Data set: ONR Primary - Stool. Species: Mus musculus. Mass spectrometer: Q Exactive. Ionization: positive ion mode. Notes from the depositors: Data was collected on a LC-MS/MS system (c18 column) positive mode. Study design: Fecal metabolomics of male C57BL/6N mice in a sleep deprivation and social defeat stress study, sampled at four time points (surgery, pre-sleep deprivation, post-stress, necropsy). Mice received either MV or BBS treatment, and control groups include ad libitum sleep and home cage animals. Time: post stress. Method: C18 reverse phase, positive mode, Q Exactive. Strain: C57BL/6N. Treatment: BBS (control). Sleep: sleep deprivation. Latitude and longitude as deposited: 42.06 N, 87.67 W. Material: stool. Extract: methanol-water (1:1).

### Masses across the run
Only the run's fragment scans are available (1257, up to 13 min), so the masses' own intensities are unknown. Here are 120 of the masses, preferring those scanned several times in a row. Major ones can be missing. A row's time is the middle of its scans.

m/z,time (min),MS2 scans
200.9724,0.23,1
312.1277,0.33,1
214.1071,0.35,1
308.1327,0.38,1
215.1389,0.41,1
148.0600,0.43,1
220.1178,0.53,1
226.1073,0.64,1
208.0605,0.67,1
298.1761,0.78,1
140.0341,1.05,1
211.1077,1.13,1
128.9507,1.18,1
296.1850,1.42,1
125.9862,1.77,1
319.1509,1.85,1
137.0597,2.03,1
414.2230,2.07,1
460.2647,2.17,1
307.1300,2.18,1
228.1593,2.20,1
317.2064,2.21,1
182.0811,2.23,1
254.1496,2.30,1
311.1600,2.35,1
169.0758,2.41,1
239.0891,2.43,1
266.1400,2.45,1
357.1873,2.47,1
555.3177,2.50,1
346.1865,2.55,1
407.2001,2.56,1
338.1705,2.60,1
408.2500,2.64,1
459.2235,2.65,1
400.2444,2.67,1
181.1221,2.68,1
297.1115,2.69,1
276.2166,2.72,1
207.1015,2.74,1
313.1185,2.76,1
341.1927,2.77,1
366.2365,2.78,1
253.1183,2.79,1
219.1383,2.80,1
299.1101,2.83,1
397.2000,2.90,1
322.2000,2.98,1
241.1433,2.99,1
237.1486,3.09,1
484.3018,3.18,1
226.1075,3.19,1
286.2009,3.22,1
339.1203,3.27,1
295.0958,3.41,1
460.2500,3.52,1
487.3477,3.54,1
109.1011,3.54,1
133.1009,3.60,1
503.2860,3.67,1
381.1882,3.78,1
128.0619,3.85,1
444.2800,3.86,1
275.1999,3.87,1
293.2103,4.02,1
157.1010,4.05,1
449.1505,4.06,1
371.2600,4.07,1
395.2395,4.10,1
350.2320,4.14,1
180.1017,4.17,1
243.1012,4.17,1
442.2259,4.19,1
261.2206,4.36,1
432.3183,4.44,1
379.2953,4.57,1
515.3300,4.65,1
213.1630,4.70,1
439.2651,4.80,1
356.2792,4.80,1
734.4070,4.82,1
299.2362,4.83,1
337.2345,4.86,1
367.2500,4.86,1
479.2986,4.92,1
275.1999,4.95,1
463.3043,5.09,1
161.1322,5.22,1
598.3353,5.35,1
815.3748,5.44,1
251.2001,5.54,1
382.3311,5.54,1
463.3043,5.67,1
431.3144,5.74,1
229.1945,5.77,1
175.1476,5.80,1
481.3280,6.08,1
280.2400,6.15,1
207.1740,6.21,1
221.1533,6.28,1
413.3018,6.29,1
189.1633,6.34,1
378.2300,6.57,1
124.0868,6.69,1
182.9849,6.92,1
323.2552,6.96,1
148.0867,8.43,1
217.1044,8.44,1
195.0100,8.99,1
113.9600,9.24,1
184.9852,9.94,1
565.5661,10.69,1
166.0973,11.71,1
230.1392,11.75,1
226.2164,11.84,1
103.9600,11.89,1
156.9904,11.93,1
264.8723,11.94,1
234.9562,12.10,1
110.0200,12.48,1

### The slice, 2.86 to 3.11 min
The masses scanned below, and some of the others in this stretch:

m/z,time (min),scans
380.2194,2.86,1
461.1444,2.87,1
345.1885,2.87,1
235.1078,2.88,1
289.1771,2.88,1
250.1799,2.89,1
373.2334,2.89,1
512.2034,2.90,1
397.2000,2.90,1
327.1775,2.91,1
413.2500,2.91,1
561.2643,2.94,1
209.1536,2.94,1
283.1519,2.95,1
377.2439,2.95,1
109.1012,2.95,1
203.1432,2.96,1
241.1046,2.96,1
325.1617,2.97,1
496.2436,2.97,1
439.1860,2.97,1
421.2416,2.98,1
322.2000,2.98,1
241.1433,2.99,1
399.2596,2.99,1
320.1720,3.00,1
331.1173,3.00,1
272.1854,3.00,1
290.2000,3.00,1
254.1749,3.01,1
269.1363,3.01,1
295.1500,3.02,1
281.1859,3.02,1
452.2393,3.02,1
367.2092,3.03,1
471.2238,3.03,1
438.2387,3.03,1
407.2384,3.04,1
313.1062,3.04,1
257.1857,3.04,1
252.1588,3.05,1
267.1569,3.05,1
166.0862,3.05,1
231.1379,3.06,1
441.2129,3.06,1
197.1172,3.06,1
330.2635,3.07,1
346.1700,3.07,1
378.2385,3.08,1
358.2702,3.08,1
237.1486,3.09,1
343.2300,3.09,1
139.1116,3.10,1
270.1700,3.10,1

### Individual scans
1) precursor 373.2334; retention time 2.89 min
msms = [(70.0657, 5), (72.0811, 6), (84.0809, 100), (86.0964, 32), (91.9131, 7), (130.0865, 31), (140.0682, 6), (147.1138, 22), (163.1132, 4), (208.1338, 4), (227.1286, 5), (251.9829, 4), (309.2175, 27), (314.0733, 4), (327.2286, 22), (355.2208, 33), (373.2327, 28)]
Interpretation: Ion C18H33N2O6+, likely [M+H]+ of C18H32N2O6; structure open. Class: Carboxylic acids and derivatives.
Peak formulas, by exact mass: 70.0657 C4H8N+; 72.0811 C4H10N+; 84.0809 C5H10N+; 86.0964 C5H12N+; 130.0865 C6H12NO2+; 208.1338 C12H18NO2+; 227.1286 C12H19O4+; 309.2175 C17H29N2O3+ loss of CH2O2 + H2O; 327.2286 C17H31N2O4+ loss of CH2O2; 355.2208 C18H31N2O5+ loss of H2O; 373.2327 C18H33N2O6+ precursor

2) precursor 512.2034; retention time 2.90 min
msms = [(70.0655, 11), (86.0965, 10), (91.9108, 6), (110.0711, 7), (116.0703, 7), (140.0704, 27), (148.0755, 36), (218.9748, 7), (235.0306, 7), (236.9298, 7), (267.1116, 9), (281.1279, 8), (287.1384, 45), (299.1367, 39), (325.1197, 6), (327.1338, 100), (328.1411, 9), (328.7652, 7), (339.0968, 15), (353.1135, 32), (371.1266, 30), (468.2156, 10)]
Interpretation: Best ion formula, uncertain: C26H30N3O8+.
Peak formulas, by exact mass: 70.0655 C4H8N+; 86.0965 C5H12N+; 110.0711 C5H8N3+; 116.0703 C5H10NO2+; 140.0704 C7H10NO2+; 148.0755 C9H10NO+; 267.1116 C16H15N2O2+; 281.1279 C17H17N2O2+; 287.1384 C16H19N2O3+; 299.1367 C14H21NO6+•; 327.1338 C18H19N2O4+; 339.0968 C18H15N2O5+; 353.1135 C19H17N2O5+; 371.1266 C24H19O4+

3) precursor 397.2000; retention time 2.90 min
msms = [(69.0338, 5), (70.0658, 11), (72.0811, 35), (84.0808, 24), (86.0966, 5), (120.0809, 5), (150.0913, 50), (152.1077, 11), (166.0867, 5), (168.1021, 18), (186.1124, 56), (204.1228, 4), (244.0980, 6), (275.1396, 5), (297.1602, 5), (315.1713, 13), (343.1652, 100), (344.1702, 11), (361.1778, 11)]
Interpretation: By mass alone: 166.0867 C9H12NO2+, 152.1077 C9H14NO+, 150.0913 C9H12NO+, 86.0966 C5H12N+, 84.0808 C5H10N+, 72.0811 C4H10N+, 70.0658 C4H8N+. Commonly read as 84.0808 (lysine or pipecolate immonium), though other structures fit.

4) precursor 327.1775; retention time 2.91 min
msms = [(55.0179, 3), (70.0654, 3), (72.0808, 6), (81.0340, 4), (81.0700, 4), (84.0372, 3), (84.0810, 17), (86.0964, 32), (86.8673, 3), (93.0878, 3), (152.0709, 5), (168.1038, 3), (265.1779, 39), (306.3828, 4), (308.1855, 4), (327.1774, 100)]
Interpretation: By mass alone: 152.0709 C8H10NO2+, 86.0964 C5H12N+, 84.0810 C5H10N+, 81.0700 C6H9+, 81.0340 C5H5O+, 72.0808 C4H10N+, 70.0654 C4H8N+, 55.0179 C3H3O+. Commonly read as 86.0964 (leucine or isoleucine immonium), 84.0810 (lysine or pipecolate immonium), though other structures fit.

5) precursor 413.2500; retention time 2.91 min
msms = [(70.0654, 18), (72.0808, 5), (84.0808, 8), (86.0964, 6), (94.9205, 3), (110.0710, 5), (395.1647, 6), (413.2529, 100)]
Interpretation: By mass alone: 110.0710 C5H8N3+, 86.0964 C5H12N+, 84.0808 C5H10N+, 72.0808 C4H10N+, 70.0654 C4H8N+. Commonly read as 110.0710 (histidine immonium), 86.0964 (leucine or isoleucine immonium), 84.0808 (lysine or pipecolate immonium), though other structures fit. Ranked ion formulas (unconfirmed): C18H33N6O5+, score 0.17.

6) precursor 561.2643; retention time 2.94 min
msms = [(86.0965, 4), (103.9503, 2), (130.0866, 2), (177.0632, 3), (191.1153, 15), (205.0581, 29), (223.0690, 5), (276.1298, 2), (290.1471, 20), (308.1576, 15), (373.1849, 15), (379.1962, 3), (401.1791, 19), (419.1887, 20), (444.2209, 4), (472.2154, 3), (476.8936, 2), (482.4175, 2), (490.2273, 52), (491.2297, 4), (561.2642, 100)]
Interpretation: Ranked ion formulas (unconfirmed): C25H41N2O12+, score 0.50. Under C25H41N2O12+: peaks explained: 490.2273 C22H36NO11+, 472.2154 C22H34NO10+, 444.2209 C21H34NO9+, 419.1887 C14H31N2O12+, 401.1791 C19H29O9+, 379.1962 C17H31O9+, 373.1849 C18H29O8+, 130.0866 C6H12NO2+, 86.0965 C5H12N+.

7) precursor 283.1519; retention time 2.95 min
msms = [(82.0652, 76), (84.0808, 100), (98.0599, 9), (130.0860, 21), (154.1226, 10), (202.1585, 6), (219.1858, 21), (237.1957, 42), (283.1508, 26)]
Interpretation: By mass alone: 154.1226 C9H16NO+, 130.0860 C6H12NO2+, 98.0599 C5H8NO+, 84.0808 C5H10N+, 82.0652 C5H8N+. Commonly read as 84.0808 (lysine or pipecolate immonium), though other structures fit.

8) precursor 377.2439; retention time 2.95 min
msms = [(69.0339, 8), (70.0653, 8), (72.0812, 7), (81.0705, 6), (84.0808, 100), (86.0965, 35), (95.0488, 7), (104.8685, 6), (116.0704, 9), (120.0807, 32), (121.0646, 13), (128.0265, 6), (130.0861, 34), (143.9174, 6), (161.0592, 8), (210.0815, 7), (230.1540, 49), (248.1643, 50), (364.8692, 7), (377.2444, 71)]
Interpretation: By mass alone: 130.0861 C6H12NO2+, 121.0646 C8H9O+, 120.0807 C8H10N+, 116.0704 C5H10NO2+, 86.0965 C5H12N+, 84.0808 C5H10N+, 81.0705 C6H9+, 72.0812 C4H10N+, 70.0653 C4H8N+, 69.0339 C4H5O+. Commonly read as 120.0807 (phenylalanine immonium), 86.0965 (leucine or isoleucine immonium), 84.0808 (lysine or pipecolate immonium), though other structures fit. Ranked ion formulas (unconfirmed): C21H33N2O4+, score 0.30. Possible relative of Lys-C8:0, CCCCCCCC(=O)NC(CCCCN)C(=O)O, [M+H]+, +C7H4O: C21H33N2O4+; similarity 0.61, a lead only.

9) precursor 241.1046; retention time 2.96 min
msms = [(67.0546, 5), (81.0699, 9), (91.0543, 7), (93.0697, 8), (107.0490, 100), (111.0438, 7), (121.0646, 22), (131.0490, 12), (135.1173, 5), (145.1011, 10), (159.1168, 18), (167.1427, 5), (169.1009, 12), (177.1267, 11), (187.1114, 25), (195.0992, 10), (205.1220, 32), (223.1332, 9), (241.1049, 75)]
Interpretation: Best ion formula, uncertain: C10H18NaO5+. Another ion of the same compound would help confirm this.
Peak formulas, by exact mass: 67.0546 C5H7+; 81.0699 C6H9+; 91.0543 C7H7+; 93.0697 C7H9+; 107.0490 C7H7O+; 111.0438 C6H7O2+; 121.0646 C8H9O+; 131.0490 C9H7O+; 195.0992 C9H16NaO3+ loss of CH2O2; 241.1049 C10H18NaO5+ precursor

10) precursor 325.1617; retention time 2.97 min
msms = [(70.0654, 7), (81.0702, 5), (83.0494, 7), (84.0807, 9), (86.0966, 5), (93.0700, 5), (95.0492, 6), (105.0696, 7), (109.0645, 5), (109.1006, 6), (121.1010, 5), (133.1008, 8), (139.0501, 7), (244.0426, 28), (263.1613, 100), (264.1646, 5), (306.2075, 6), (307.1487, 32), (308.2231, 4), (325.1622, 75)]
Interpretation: Ion C15H26NaO6+, likely [M+Na]+ of C15H26O6; structure open.
Peak formulas, by exact mass: 81.0702 C6H9+; 83.0494 C5H7O+; 93.0700 C7H9+; 95.0492 C6H7O+; 105.0696 C8H9+; 109.0645 C7H9O+; 109.1006 C8H13+; 121.1010 C9H13+; 133.1008 C10H13+; 263.1613 C14H24NaO3+ loss of CH2O3; 325.1622 C15H26NaO6+ precursor

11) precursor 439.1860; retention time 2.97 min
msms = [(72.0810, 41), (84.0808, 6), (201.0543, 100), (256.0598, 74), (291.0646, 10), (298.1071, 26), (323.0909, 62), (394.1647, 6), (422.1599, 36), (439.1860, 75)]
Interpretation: Ion C24H27N2O6+, likely [M+H]+ of C24H26N2O6; structure open.
Peak formulas, by exact mass: 72.0810 C4H10N+; 84.0808 C5H10N+; 201.0543 C12H9O3+; 256.0598 C14H10NO4+; 291.0646 C18H11O4+; 298.1071 C17H16NO4+; 323.0909 C19H15O5+; 394.1647 C23H24NO5+ loss of CH3NO; 422.1599 C24H24NO6+ loss of NH3; 439.1860 C24H27N2O6+ precursor

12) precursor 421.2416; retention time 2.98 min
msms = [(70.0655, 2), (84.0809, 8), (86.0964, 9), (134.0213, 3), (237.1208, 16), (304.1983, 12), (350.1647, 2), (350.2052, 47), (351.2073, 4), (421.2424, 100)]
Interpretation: Best ion formula, uncertain: C19H34N4NaO5+.
Ranked candidates for C19H34N4O5 [M+Na]+: CC1NC(=O)C(C(C)C)NC(=O)C(CCCCN)NC(=O)C(C(C)C)OC1=O (in silico) (0.07); CCC(C)C(N)C(=O)NC(C)C(=O)N1CCCC1C(=O)NC(C(=O)O)C(C)C (in silico) (0.04); CC(C)CC(N)C(=O)NC(C)C(=O)N1CCCC1C(=O)NC(C(=O)O)C(C)C (in silico) (0.03); not listed (0.86)
Peak formulas, by exact mass: 70.0655 C4H8N+; 84.0809 C5H10N+; 86.0964 C5H12N+; 134.0213 C5H5NNaO2+; 237.1208 C10H18N2NaO3+; 304.1983 C15H27N3NaO2+; 350.2052 C16H29N3NaO4+ loss of C3H5NO; 421.2424 C19H34N4NaO5+ precursor

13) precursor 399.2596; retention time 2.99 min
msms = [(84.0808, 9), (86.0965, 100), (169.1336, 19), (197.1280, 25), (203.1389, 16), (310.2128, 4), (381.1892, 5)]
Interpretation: Ion C19H35N4O5+, likely [M+H]+ of C19H34N4O5; structure open. This scan alone may not settle the call.
Ranked candidates for C19H34N4O5 [M+H]+: CCC(C)C(NC(=O)CN)C(=O)NC(C(=O)N1CCCC1C(=O)O)C(C)CC (in silico) (0.06); CCC(C)C(NC(=O)CN)C(=O)NC(CC(C)C)C(=O)N1CCCC1C(=O)O (in silico) (0.05); not listed (0.89)
Peak formulas, by exact mass: 84.0808 C5H10N+; 86.0965 C5H12N+; 169.1336 C9H17N2O+; 197.1280 C10H17N2O2+; 203.1389 C9H19N2O3+; 310.2128 C16H28N3O3+ loss of C3H7NO2

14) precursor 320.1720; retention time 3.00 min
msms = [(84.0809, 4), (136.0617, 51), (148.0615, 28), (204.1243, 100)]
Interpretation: Ion C15H22N5O3+, likely [M+H]+ of C15H21N5O3; structure open.
Peak formulas, by exact mass: 84.0809 C5H10N+; 136.0617 C5H6N5+; 148.0615 C6H6N5+; 204.1243 C10H14N5+

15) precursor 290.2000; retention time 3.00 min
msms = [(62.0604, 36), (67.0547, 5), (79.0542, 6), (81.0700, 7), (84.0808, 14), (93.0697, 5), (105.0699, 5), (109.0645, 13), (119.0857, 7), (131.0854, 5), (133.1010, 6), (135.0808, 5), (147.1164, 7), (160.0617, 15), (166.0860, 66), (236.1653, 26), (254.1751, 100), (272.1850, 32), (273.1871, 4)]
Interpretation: By mass alone: 84.0808 C5H10N+, 81.0700 C6H9+, 79.0542 C6H7+, 62.0604 C2H8NO+.

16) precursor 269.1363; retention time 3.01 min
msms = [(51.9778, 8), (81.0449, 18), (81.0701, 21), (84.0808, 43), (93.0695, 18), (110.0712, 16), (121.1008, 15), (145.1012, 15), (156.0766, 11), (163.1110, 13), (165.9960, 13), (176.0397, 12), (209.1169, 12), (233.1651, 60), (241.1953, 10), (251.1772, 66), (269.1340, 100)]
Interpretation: By mass alone: 156.0766 C6H10N3O2+, 145.1012 C11H13+, 121.1008 C9H13+, 110.0712 C5H8N3+, 93.0695 C7H9+, 84.0808 C5H10N+, 81.0701 C6H9+, 81.0449 C4H5N2+. Commonly read as 110.0712 (histidine immonium), 84.0808 (lysine or pipecolate immonium), though other structures fit.

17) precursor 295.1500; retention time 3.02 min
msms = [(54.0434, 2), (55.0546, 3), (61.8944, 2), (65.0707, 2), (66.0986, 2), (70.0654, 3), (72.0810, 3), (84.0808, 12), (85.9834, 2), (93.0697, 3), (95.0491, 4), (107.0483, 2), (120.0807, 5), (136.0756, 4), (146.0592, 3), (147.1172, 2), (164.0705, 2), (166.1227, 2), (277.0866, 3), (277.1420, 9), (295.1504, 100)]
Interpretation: By mass alone: 95.0491 C6H7O+, 93.0697 C7H9+, 84.0808 C5H10N+, 72.0810 C4H10N+, 70.0654 C4H8N+, 55.0546 C4H7+. Commonly read as 84.0808 (lysine or pipecolate immonium), 70.0654 (proline immonium), though other structures fit.

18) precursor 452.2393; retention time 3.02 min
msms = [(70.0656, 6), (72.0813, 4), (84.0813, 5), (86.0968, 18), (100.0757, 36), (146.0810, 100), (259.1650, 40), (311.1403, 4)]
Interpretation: Ion C22H34N3O7+, likely [M+H]+ of C22H33N3O7; structure open. Class: Carboxylic acids and derivatives.
Peak formulas, by exact mass: 70.0656 C4H8N+; 72.0813 C4H10N+; 84.0813 C5H10N+; 86.0968 C5H12N+; 100.0757 C5H10NO+; 146.0810 C6H12NO3+; 259.1650 C12H23N2O4+

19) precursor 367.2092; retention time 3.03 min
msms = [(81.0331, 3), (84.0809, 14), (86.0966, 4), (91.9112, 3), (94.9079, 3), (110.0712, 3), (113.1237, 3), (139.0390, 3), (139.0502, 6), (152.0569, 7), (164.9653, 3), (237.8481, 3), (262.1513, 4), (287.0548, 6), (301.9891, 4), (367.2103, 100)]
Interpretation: By mass alone: 139.0502 C6H7N2O2+, 139.0390 C7H7O3+, 110.0712 C5H8N3+, 86.0966 C5H12N+, 84.0809 C5H10N+. Commonly read as 110.0712 (histidine immonium), 86.0966 (leucine or isoleucine immonium), 84.0809 (lysine or pipecolate immonium), though other structures fit.

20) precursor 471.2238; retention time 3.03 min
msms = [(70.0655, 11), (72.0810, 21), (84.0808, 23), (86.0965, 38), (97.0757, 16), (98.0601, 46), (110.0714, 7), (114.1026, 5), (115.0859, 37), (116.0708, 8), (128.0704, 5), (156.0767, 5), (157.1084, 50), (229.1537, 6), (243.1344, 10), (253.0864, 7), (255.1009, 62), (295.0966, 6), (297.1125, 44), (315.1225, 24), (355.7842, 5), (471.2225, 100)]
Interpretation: By mass alone: 157.1084 C6H13N4O+, 156.0767 C6H10N3O2+, 128.0704 C6H10NO2+, 116.0708 C5H10NO2+, 115.0859 C5H11N2O+, 114.1026 C5H12N3+, 98.0601 C5H8NO+, 97.0757 C5H9N2+, 86.0965 C5H12N+, 84.0808 C5H10N+, 72.0810 C4H10N+, 70.0655 C4H8N+. Commonly read as 86.0965 (leucine or isoleucine immonium), 84.0808 (lysine or pipecolate immonium), 70.0655 (proline immonium), though other structures fit.

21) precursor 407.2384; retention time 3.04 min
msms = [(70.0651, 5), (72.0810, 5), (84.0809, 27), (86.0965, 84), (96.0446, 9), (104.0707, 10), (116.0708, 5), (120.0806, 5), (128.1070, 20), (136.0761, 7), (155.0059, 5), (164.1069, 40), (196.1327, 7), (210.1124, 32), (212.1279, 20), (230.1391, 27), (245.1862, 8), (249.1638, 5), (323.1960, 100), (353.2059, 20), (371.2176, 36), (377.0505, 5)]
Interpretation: Best ion formula, uncertain: C18H35N2O8+.
Peak formulas, by exact mass: 70.0651 C4H8N+; 72.0810 C4H10N+; 84.0809 C5H10N+; 86.0965 C5H12N+; 96.0446 C5H6NO+; 104.0707 C4H10NO2+; 116.0708 C5H10NO2+; 120.0806 C8H10N+; 128.1070 C7H14NO+; 136.0761 C8H10NO+; 164.1069 C10H14NO+; 196.1327 C11H18NO2+; 210.1124 C11H16NO3+; 212.1279 C11H18NO3+; 230.1391 C11H20NO4+; 245.1862 C12H25N2O3+; 323.1960 C17H27N2O4+; 353.2059 C18H29N2O5+ loss of 3 H2O; 371.2176 C18H31N2O6+ loss of 2 H2O

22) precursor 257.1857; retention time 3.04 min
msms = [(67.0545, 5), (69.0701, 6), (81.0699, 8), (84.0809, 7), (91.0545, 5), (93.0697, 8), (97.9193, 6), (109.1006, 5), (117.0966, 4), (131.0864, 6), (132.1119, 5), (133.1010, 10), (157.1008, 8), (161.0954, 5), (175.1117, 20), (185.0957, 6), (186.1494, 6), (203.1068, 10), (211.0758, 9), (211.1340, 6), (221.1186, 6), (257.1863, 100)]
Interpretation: Best ion formula, uncertain: C13H25N2O3+. This scan alone may not settle the call.
Peak formulas, by exact mass: 67.0545 C5H7+; 69.0701 C5H9+; 81.0699 C6H9+; 84.0809 C5H10N+; 91.0545 C7H7+; 93.0697 C7H9+; 109.1006 C8H13+; 131.0864 C10H11+; 133.1010 C10H13+; 157.1008 C12H13+; 161.0954 C11H13O+; 175.1117 C12H15O+; 186.1494 C10H20NO2+ loss of C3H5NO; 257.1863 C13H25N2O3+ precursor

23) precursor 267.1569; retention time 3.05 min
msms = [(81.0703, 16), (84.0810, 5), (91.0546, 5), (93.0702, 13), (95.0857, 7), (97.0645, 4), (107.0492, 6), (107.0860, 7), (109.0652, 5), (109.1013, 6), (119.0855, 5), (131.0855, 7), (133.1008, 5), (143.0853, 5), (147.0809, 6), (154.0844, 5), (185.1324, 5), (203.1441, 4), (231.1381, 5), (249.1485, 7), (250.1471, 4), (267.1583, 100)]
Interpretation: By mass alone: 133.1008 C10H13+, 109.1013 C8H13+, 95.0857 C7H11+, 84.0810 C5H10N+, 81.0703 C6H9+. Commonly read as 84.0810 (lysine or pipecolate immonium), though other structures fit.

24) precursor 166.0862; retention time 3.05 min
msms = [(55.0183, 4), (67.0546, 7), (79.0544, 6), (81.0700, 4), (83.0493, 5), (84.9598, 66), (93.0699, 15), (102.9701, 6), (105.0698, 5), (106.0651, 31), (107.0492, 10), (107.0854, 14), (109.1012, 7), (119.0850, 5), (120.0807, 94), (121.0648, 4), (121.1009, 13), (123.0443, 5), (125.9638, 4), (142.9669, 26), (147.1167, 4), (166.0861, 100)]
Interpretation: Ion C9H12NO2+, likely [M+H]+ of C9H11NO2; structure open.
Ranked candidates for C9H11NO2 [M+H]+: 3-(4-Aminophenyl)propionic acid, Nc1ccc(CCC(=O)O)cc1 (0.42); 3-(3-aminophenyl)propanoic acid, Nc1cccc(CCC(=O)O)c1 (0.03); not listed (0.55)
Peak formulas, by exact mass: 55.0183 C3H3O+; 67.0546 C5H7+ loss of C4H5NO2; 79.0544 C6H7+ loss of C3H5NO2; 81.0700 C6H9+ loss of C3H3NO2; 83.0493 C5H7O+ loss of C4H5NO; 93.0699 C7H9+ loss of C2H3NO2; 105.0698 C8H9+ loss of CH3NO2; 106.0651 C7H8N+ loss of C2H4O2; 107.0492 C7H7O+ loss of C2H5NO; 107.0854 C8H11+ loss of CHNO2; 120.0807 C8H10N+ loss of CH2O2; 121.0648 C8H9O+ loss of CH3NO; 123.0443 C7H7O2+ loss of C2H5N; 166.0861 C9H12NO2+ precursor

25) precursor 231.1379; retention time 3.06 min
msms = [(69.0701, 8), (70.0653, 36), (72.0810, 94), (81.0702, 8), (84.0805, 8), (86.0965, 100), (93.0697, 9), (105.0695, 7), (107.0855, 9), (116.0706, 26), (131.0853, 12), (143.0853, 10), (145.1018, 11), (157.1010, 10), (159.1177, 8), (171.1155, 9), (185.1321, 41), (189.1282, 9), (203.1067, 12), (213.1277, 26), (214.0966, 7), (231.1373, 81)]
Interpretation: Mass differences fit H2O to 213.1277, C2H4 to 203.1067, CH2O2 to 185.1321. By mass alone: 157.1010 C12H13+, 145.1018 C11H13+, 143.0853 C11H11+, 131.0853 C10H11+, 107.0855 C8H11+, 105.0695 C8H9+, 93.0697 C7H9+, 86.0965 C5H12N+, 84.0805 C5H10N+, 81.0702 C6H9+, 72.0810 C4H10N+, 70.0653 C4H8N+, 69.0701 C5H9+. Commonly read as 86.0965 (leucine or isoleucine immonium), 70.0653 (proline immonium), though other structures fit.

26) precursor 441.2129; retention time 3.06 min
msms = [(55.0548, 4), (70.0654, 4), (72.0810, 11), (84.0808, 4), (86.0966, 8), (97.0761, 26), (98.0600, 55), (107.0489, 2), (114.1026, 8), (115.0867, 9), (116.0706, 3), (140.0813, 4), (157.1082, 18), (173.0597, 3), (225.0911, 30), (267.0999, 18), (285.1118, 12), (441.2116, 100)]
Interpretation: Ion C23H29N4O5+, likely [M+H]+ of C23H28N4O5; structure open.
Ranked candidates for C23H28N4O5 [M+H]+: N=C(N)NCCCCNC(=O)C1c2cc(CCC(=O)O)ccc2OC1c1ccc(O)cc1 (in silico) (0.13); N=C(N)NCCCCNC(=O)C1C(c2ccc(O)cc2)C(C(=O)O)C1c1ccc(O)cc1 (in silico) (0.03); not listed (0.84)
Peak formulas, by exact mass: 55.0548 C4H7+; 70.0654 C4H8N+; 72.0810 C4H10N+; 84.0808 C5H10N+; 86.0966 C5H12N+; 97.0761 C5H9N2+; 98.0600 C5H8NO+; 107.0489 C7H7O+; 114.1026 C5H12N3+; 115.0867 C5H11N2O+; 116.0706 C5H10NO2+; 140.0813 C6H10N3O+; 157.1082 C6H13N4O+; 173.0597 C11H9O2+; 225.0911 C15H13O2+; 267.0999 C15H13N3O2+•; 285.1118 C17H17O4+; 441.2116 C23H29N4O5+ precursor

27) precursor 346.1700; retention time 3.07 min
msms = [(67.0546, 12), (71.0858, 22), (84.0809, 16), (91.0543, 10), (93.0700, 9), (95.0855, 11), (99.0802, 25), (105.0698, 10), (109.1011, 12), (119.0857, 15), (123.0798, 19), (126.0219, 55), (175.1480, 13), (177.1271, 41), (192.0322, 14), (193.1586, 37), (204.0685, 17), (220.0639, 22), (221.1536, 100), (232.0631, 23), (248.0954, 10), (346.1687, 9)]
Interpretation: Ion formula C16H28NO5S+; adduct and structure open.
Peak formulas, by exact mass: 67.0546 C5H7+; 71.0858 C5H11+; 84.0809 C5H10N+; 91.0543 C7H7+; 93.0700 C7H9+; 95.0855 C7H11+; 99.0802 C6H11O+; 105.0698 C8H9+; 109.1011 C8H13+; 119.0857 C9H11+; 123.0798 C8H11O+; 126.0219 C2H8NO3S+; 175.1480 C13H19+; 177.1271 C12H17O+; 192.0322 C6H10NO4S+; 193.1586 C13H21O+; 204.0685 C8H14NO3S+; 220.0639 C8H14NO4S+; 221.1536 C14H21O2+; 232.0631 C9H14NO4S+; 248.0954 C10H18NO4S+ loss of C6H10O; 346.1687 C16H28NO5S+ precursor

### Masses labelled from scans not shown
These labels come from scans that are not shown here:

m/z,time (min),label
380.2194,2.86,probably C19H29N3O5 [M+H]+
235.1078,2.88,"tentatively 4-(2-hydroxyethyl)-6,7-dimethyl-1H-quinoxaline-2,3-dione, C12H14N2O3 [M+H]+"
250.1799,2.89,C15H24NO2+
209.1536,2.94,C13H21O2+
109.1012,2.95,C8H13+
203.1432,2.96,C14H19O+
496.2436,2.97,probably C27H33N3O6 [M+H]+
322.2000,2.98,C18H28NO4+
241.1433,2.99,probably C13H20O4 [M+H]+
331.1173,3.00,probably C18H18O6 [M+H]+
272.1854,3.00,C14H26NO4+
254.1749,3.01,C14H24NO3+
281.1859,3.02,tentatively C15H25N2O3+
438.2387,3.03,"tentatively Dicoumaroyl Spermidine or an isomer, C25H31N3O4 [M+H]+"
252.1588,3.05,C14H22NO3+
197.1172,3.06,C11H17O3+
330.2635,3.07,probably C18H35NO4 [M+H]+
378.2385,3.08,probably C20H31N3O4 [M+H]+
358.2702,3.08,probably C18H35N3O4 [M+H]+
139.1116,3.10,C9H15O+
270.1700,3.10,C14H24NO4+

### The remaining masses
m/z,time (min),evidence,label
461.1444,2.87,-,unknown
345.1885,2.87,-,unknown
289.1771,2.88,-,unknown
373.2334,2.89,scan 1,probably C18H32N2O6 [M+H]+
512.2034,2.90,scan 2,tentatively C26H30N3O8+
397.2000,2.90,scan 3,unknown
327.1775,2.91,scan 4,unknown
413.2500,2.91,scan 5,unknown
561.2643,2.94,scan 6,unknown
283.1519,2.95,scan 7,unknown
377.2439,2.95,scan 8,unknown
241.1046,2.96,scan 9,tentatively C10H18NaO5+
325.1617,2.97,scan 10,probably C15H26O6 [M+Na]+
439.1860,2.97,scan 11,probably C24H26N2O6 [M+H]+
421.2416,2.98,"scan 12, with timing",probably [M+Na]+ of the molecule that gives 399.2596 (C19H34N4O5)
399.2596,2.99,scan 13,probably C19H34N4O5 [M+H]+
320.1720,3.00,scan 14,probably C15H21N5O3 [M+H]+
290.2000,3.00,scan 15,unknown
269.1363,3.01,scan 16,unknown
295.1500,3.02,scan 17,unknown
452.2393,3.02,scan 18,probably C22H33N3O7 [M+H]+
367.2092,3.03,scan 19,unknown
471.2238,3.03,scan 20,unknown
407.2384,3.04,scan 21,tentatively C18H35N2O8+
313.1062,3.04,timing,probably [M+H-H2O]+ of the molecule that gives 331.1173 (C18H18O6)
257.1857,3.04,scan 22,tentatively C13H25N2O3+
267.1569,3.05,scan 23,unknown
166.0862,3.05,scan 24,probably C9H11NO2 [M+H]+
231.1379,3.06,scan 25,unknown
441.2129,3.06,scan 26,probably C23H28N4O5 [M+H]+
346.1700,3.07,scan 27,C16H28NO5S+
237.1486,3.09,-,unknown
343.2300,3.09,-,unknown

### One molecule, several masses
- At 2.99 min, 2 masses probably come from one molecule, C19H34N4O5: 399.2596 [M+H]+ and 421.2416 [M+Na]+.
- At 3.00 min, 2 masses probably come from one molecule, C18H18O6: 331.1173 [M+H]+ and 313.1062 [M+H-H2O]+.